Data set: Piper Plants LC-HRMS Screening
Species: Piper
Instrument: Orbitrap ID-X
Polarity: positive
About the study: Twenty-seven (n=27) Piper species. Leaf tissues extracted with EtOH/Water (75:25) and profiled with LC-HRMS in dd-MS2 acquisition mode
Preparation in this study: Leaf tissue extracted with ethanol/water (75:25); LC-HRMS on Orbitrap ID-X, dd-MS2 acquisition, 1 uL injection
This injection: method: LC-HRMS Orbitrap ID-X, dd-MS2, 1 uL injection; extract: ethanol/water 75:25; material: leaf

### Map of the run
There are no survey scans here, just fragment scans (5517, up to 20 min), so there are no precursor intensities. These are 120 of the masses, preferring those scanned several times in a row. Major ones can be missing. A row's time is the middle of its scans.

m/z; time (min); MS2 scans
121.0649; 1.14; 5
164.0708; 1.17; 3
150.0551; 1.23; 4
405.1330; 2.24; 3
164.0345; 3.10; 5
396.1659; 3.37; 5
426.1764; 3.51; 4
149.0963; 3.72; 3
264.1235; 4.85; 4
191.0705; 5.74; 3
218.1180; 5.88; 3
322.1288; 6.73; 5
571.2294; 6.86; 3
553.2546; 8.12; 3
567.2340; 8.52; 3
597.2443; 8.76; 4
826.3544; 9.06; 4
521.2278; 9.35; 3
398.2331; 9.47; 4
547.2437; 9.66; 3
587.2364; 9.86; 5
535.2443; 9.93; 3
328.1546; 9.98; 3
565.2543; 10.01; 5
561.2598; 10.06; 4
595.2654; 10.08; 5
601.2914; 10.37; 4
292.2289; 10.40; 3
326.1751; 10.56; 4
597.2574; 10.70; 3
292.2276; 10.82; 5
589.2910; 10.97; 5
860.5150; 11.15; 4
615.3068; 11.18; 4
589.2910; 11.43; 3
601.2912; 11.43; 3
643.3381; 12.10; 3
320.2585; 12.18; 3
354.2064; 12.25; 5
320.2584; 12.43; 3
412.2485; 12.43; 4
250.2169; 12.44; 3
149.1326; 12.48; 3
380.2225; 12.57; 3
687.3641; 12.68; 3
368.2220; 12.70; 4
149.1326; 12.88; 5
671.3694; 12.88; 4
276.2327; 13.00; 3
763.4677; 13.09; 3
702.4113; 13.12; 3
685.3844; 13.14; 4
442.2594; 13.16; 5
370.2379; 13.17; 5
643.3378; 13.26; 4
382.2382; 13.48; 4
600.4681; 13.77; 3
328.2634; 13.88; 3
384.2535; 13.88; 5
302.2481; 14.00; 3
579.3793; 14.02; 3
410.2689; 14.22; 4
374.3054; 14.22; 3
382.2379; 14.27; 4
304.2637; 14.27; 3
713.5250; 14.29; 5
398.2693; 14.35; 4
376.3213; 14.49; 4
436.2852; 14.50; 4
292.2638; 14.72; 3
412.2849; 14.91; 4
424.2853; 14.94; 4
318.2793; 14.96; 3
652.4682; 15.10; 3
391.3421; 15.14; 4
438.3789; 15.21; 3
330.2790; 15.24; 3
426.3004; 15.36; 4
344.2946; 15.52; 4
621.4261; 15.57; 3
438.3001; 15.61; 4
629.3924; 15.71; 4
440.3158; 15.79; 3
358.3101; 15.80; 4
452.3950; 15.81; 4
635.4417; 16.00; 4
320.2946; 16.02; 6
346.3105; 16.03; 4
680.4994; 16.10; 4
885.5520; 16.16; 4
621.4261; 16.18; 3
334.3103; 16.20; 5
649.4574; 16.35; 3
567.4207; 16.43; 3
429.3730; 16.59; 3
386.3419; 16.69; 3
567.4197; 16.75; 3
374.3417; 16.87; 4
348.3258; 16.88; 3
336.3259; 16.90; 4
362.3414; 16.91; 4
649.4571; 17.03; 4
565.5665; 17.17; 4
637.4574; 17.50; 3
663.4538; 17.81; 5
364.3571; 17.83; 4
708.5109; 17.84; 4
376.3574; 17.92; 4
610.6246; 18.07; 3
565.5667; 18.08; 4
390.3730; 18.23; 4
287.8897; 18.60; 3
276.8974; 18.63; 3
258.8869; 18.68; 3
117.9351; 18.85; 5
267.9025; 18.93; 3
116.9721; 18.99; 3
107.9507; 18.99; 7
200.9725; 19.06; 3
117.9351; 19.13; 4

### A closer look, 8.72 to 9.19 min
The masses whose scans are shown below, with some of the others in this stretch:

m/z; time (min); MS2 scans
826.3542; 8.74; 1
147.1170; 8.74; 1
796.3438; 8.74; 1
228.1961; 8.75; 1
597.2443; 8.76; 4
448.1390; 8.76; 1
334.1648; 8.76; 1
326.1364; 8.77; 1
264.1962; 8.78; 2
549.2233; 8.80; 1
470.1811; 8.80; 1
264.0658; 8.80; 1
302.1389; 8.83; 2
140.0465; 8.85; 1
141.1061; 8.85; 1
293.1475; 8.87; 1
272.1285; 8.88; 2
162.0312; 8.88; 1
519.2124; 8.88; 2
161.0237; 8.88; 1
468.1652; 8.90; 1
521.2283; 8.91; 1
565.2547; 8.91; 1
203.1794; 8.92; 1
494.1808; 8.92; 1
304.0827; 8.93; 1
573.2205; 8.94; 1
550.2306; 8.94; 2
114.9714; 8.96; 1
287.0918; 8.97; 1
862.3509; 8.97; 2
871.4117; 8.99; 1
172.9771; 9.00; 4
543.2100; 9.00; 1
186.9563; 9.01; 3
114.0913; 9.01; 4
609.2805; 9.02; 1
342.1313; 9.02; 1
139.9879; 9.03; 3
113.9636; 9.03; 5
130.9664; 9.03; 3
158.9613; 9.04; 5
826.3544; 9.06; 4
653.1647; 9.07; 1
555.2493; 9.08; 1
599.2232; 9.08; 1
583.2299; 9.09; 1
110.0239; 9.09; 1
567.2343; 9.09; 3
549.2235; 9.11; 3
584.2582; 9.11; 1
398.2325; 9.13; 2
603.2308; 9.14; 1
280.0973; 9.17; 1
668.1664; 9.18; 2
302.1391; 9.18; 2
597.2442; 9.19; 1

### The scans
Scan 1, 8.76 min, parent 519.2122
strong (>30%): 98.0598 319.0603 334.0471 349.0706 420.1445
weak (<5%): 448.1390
By mass alone: 98.0598 C5H8NO+. Ranked ion formulas (unconfirmed): C29H31N2O7+ 0.15. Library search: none.

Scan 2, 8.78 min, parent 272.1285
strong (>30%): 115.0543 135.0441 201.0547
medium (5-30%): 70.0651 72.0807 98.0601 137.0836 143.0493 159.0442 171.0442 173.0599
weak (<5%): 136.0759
[M+H]+, C16H17NO3, O=C(C=CC=Cc1ccc2c(c1)OCO2)N1CCCC1, Piperyline [level 2]. Class: Benzodioxoles.
Fragment ions: 201.0547 C12H9O3+ (C4H9N lost) | 173.0599 C11H9O2+ (C5H9NO lost) | 171.0442 C11H7O2+ | 159.0442 C10H7O2+ | 143.0493 C10H7O+ | 136.0759 C8H10NO+ | 135.0441 C8H7O2+ | 115.0543 C9H7+ | 98.0601 C5H8NO+

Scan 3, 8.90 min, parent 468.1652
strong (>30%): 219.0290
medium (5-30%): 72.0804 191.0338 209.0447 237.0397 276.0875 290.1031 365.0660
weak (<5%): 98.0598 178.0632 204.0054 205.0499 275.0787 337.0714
Ion formula probably C25H26NO8+. Confidence 0.51.
Fragment ions: 365.0660 C20H13O7+ | 337.0714 C19H13O6+ | 290.1031 C15H16NO5+ | 276.0875 C14H14NO5+ | 237.0397 C11H9O6+ | 219.0290 C11H7O5+ | 209.0447 C10H9O5+ | 191.0338 C10H7O4+ | 72.0804 C4H10N+

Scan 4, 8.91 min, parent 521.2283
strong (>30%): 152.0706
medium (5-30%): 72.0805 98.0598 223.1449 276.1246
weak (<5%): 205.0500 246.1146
By mass alone: 152.0706 C8H10NO2+, 98.0598 C5H8NO+, 72.0805 C4H10N+. No confident formula. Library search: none.

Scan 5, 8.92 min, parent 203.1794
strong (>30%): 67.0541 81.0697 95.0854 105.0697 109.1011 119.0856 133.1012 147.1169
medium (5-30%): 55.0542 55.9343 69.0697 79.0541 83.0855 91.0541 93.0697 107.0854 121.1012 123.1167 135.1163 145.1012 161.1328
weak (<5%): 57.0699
The ion is C15H23+. Confidence 1.00.
Fragment ions: 161.1328 C12H17+ (C3H6 lost) | 147.1169 C11H15+ (C4H8 lost) | 145.1012 C11H13+ (C4H10 lost) | 135.1163 C10H15+ (C5H8 lost) | 133.1012 C10H13+ (C5H10 lost) | 123.1167 C9H15+ (C6H8 lost) | 121.1012 C9H13+ (C6H10 lost) | 119.0856 C9H11+ (C6H12 lost) | 109.1011 C8H13+ (C7H10 lost) | 107.0854 C8H11+ (C7H12 lost) | 105.0697 C8H9+ (C7H14 lost) | 95.0854 C7H11+ | 93.0697 C7H9+ | 91.0541 C7H7+ | 83.0855 C6H11+ | 81.0697 C6H9+ | 79.0541 C6H7+ | 69.0697 C5H9+ | 67.0541 C5H7+ | 57.0699 C4H9+ | 55.0542 C4H7+

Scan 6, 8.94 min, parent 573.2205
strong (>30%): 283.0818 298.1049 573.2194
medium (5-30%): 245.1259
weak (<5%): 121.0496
Ion C30H34N2NaO8+, likely [2M+Na]+ of C15H17NO4; structure open. This ion alone may not settle the call. Confidence 0.92.
Fragment ions: 573.2194 C30H34N2NaO8+ (precursor) | 298.1049 C15H17NNaO4+ | 283.0818 C13H15O7+ | 245.1259 C12H18N2NaO2+

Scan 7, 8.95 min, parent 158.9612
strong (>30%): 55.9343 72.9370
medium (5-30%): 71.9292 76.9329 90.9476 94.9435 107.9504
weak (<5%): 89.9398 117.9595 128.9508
Reads as inorganic or metal-containing ion. Confidence 0.80.

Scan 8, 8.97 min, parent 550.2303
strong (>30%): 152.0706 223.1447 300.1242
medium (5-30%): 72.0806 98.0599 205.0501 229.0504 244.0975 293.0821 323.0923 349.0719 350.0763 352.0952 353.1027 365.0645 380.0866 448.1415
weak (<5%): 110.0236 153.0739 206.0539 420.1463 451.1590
By mass alone: 152.0706 C8H10NO2+, 98.0599 C5H8NO+, 72.0806 C4H10N+. No confident formula. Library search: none.

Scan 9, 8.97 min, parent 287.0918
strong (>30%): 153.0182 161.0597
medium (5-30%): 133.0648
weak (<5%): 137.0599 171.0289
Neutral formula C16H14O5 ([M+H]+); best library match isosakuranetin, SMILES COc1ccc(C2CC(=O)c3c(O)cc(O)cc3O2)cc1. Belongs to Phenylpropanoids and polyketides / Flavonoids.
Fragment ions: 171.0289 C7H7O5+ | 161.0597 C10H9O2+ | 153.0182 C7H5O4+ | 137.0599 C8H9O2+ | 133.0648 C9H9O+

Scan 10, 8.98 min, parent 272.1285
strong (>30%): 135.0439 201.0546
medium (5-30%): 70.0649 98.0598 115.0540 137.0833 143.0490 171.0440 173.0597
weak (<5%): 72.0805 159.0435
Piperyline, C16H17NO3, [M+H]+, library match (level 2). SMILES O=C(C=CC=Cc1ccc2c(c1)OCO2)N1CCCC1. Compound class: Organoheterocyclic compounds / Benzodioxoles.
Fragment ions: 201.0546 C12H9O3+ (C4H9N lost) | 173.0597 C11H9O2+ (C5H9NO lost) | 171.0440 C11H7O2+ | 159.0435 C10H7O2+ | 143.0490 C10H7O+ | 135.0439 C8H7O2+ | 115.0540 C9H7+ | 98.0598 C5H8NO+

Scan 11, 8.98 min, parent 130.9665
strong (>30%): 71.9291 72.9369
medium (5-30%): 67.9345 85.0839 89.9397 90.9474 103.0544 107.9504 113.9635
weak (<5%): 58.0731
Reads as inorganic or metal-containing ion. Confidence 0.80.

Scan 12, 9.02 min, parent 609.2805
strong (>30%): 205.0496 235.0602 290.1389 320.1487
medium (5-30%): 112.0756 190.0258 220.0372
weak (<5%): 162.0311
By mass alone: 112.0756 C6H10NO+. Ranked ion formulas (unconfirmed): C33H41N2O9+ 0.10. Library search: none.

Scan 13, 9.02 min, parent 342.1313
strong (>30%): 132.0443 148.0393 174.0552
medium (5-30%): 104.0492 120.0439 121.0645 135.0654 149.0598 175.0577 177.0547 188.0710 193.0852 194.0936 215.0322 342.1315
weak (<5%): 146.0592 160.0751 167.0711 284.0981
Ion formula probably C17H21NNaO5+. This ion alone may not settle the call. Confidence 0.64.
Fragment ions: 342.1315 C17H21NNaO5+ (precursor) | 215.0322 C10H8NaO4+ | 194.0936 C12H13NNa+ | 193.0852 C11H13O3+ | 188.0710 C11H10NO2+ | 177.0547 C10H9O3+ | 174.0552 C10H8NO2+ | 149.0598 C9H9O2+ | 148.0393 C8H6NO2+ | 135.0654 C5H11O4+ | 132.0443 C8H6NO+ | 121.0645 C8H9O+ | 120.0439 C7H6NO+ | 104.0492 C7H6N+

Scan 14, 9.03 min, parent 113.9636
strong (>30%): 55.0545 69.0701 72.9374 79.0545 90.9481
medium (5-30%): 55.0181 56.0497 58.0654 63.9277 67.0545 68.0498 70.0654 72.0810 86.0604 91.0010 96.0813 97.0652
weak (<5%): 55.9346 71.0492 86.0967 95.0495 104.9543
No confident formula. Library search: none.

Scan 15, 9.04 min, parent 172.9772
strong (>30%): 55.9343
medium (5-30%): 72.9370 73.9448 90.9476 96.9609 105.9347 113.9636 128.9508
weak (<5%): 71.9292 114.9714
Reads as inorganic or metal-containing ion. Confidence 0.80.

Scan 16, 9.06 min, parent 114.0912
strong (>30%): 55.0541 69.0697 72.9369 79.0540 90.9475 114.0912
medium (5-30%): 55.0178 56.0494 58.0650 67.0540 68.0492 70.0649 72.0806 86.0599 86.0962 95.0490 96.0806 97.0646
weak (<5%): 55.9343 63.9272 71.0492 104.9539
Ion C6H12NO+, likely [M+H]+ of C6H11NO; structure open. Confidence 0.79.
Possible structures (probability): Caprolactam, OC1=NCCCCC1 as [M+H]+ 0.12 | Aminocaproic acid, NCCCCCC(=O)O as [M+H-H2O]+ 0.04 | Leucine, CC(C)CC(N)C(=O)O as [M+H-H2O]+ 0.04 | 3-iminohexan-2-one, CCCC(=N)C(C)=O as [M+H]+ 0.03 | something else 0.77
Fragment ions: 114.0912 C6H12NO+ (precursor) | 97.0646 C6H9O+ (NH3 lost) | 96.0806 C6H10N+ (H2O lost) | 86.0962 C5H12N+ (CO lost) | 86.0599 C4H8NO+ (C2H4 lost) | 79.0540 C6H7+ (H2O + NH3 lost) | 72.0806 C4H10N+ (C2H2O lost) | 70.0649 C4H8N+ (C2H4O lost) | 69.0697 C5H9+ (CH3NO lost) | 68.0492 C4H6N+ (C2H6O lost) | 67.0540 C5H7+ (CH5NO lost) | 58.0650 C3H8N+ (C3H4O lost) | 56.0494 C3H6N+ (C3H6O lost) | 55.0541 C4H7+ (C2H5NO lost) | 55.0178 C3H3O+ (C3H9N lost)

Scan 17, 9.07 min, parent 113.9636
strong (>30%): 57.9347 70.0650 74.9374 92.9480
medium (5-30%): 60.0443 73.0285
Reads as inorganic or metal-containing ion. Confidence 0.80.

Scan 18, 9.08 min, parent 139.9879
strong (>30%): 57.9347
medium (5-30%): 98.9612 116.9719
Reads as inorganic or metal-containing ion. Confidence 0.80.

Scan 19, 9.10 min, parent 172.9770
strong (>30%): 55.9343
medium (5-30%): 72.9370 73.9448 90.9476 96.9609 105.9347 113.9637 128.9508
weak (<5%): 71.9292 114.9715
Reads as inorganic or metal-containing ion. Confidence 0.80.

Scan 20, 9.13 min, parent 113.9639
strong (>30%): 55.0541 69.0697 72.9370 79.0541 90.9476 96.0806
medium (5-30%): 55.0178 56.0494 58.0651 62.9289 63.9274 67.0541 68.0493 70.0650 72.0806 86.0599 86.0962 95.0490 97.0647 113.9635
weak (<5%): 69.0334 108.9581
No confident formula. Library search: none.

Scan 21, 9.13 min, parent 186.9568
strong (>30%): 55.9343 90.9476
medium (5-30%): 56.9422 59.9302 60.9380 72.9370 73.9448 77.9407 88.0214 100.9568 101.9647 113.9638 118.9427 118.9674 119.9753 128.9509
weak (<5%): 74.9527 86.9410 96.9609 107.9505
Reads as inorganic or metal-containing ion. Confidence 0.80.

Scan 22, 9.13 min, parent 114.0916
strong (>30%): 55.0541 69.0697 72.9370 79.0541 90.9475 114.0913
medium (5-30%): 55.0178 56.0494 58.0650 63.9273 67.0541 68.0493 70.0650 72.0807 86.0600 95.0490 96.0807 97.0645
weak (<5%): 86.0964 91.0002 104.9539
Ion C6H12NO+, likely [M+H]+ of C6H11NO; structure open. Confidence 0.79.
Possible structures (probability): Caprolactam, OC1=NCCCCC1 as [M+H]+ 0.12 | Aminocaproic acid, NCCCCCC(=O)O as [M+H-H2O]+ 0.04 | Leucine, CC(C)CC(N)C(=O)O as [M+H-H2O]+ 0.04 | 3-iminohexan-2-one, CCCC(=N)C(C)=O as [M+H]+ 0.03 | something else 0.77
Fragment ions: 114.0913 C6H12NO+ (precursor) | 97.0645 C6H9O+ (NH3 lost) | 96.0807 C6H10N+ (H2O lost) | 86.0600 C4H8NO+ (C2H4 lost) | 79.0541 C6H7+ (H2O + NH3 lost) | 72.0807 C4H10N+ (C2H2O lost) | 70.0650 C4H8N+ (C2H4O lost) | 69.0697 C5H9+ (CH3NO lost) | 68.0493 C4H6N+ (C2H6O lost) | 67.0541 C5H7+ (CH5NO lost) | 58.0650 C3H8N+ (C3H4O lost) | 56.0494 C3H6N+ (C3H6O lost) | 55.0541 C4H7+ (C2H5NO lost) | 55.0178 C3H3O+ (C3H9N lost)

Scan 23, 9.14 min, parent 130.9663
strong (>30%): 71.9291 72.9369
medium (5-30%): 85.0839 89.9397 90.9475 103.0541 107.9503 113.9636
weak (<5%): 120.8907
Reads as inorganic or metal-containing ion. Confidence 0.80.

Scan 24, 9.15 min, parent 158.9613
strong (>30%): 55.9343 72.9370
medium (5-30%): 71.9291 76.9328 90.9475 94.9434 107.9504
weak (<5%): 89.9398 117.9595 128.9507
Reads as inorganic or metal-containing ion. Confidence 0.80.

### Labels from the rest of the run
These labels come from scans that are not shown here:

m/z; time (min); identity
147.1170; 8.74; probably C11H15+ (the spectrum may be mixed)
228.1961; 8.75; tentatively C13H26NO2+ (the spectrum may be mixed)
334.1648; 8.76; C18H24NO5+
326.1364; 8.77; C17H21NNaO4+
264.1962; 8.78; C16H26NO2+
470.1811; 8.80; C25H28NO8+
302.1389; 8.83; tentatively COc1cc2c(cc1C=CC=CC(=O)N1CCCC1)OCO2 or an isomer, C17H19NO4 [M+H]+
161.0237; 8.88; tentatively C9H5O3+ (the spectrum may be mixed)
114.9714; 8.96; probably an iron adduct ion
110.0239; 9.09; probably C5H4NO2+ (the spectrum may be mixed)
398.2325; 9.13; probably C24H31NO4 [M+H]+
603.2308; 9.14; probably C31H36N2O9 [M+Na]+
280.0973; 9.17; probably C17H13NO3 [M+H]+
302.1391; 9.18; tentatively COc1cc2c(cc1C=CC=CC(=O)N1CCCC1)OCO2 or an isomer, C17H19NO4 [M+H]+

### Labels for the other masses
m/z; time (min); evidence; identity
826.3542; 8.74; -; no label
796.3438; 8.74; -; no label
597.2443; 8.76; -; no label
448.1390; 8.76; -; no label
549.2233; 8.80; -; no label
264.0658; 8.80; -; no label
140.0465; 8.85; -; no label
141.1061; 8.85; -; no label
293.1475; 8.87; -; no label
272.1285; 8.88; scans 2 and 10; putatively Piperyline, C16H17NO3 [M+H]+
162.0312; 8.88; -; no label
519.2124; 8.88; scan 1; no label
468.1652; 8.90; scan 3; tentatively C25H26NO8+
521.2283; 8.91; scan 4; no label
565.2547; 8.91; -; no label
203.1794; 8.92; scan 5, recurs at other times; C15H23+ (perhaps background, or a peak's tail)
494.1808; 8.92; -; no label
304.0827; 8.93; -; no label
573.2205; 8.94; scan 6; probably C15H17NO4 [2M+Na]+
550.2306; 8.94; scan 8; no label
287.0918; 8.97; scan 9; putatively isosakuranetin, C16H14O5 [M+H]+
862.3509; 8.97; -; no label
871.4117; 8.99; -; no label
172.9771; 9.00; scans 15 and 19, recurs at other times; probably an inorganic or metal-containing ion (perhaps background, or a peak's tail)
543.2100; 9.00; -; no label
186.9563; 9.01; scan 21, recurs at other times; probably an inorganic or metal-containing ion (perhaps background, or a peak's tail)
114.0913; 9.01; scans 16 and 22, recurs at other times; probably C6H11NO [M+H]+ (perhaps background, or a peak's tail)
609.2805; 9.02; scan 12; no label
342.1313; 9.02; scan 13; tentatively C17H21NNaO5+
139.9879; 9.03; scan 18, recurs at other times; probably an inorganic or metal-containing ion (perhaps background, or a peak's tail)
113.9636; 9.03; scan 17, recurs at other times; probably an inorganic or metal-containing ion (perhaps background, or a peak's tail)
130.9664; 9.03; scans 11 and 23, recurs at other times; probably an inorganic or metal-containing ion (perhaps background, or a peak's tail)
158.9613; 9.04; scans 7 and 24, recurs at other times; probably an inorganic or metal-containing ion (perhaps background, or a peak's tail)
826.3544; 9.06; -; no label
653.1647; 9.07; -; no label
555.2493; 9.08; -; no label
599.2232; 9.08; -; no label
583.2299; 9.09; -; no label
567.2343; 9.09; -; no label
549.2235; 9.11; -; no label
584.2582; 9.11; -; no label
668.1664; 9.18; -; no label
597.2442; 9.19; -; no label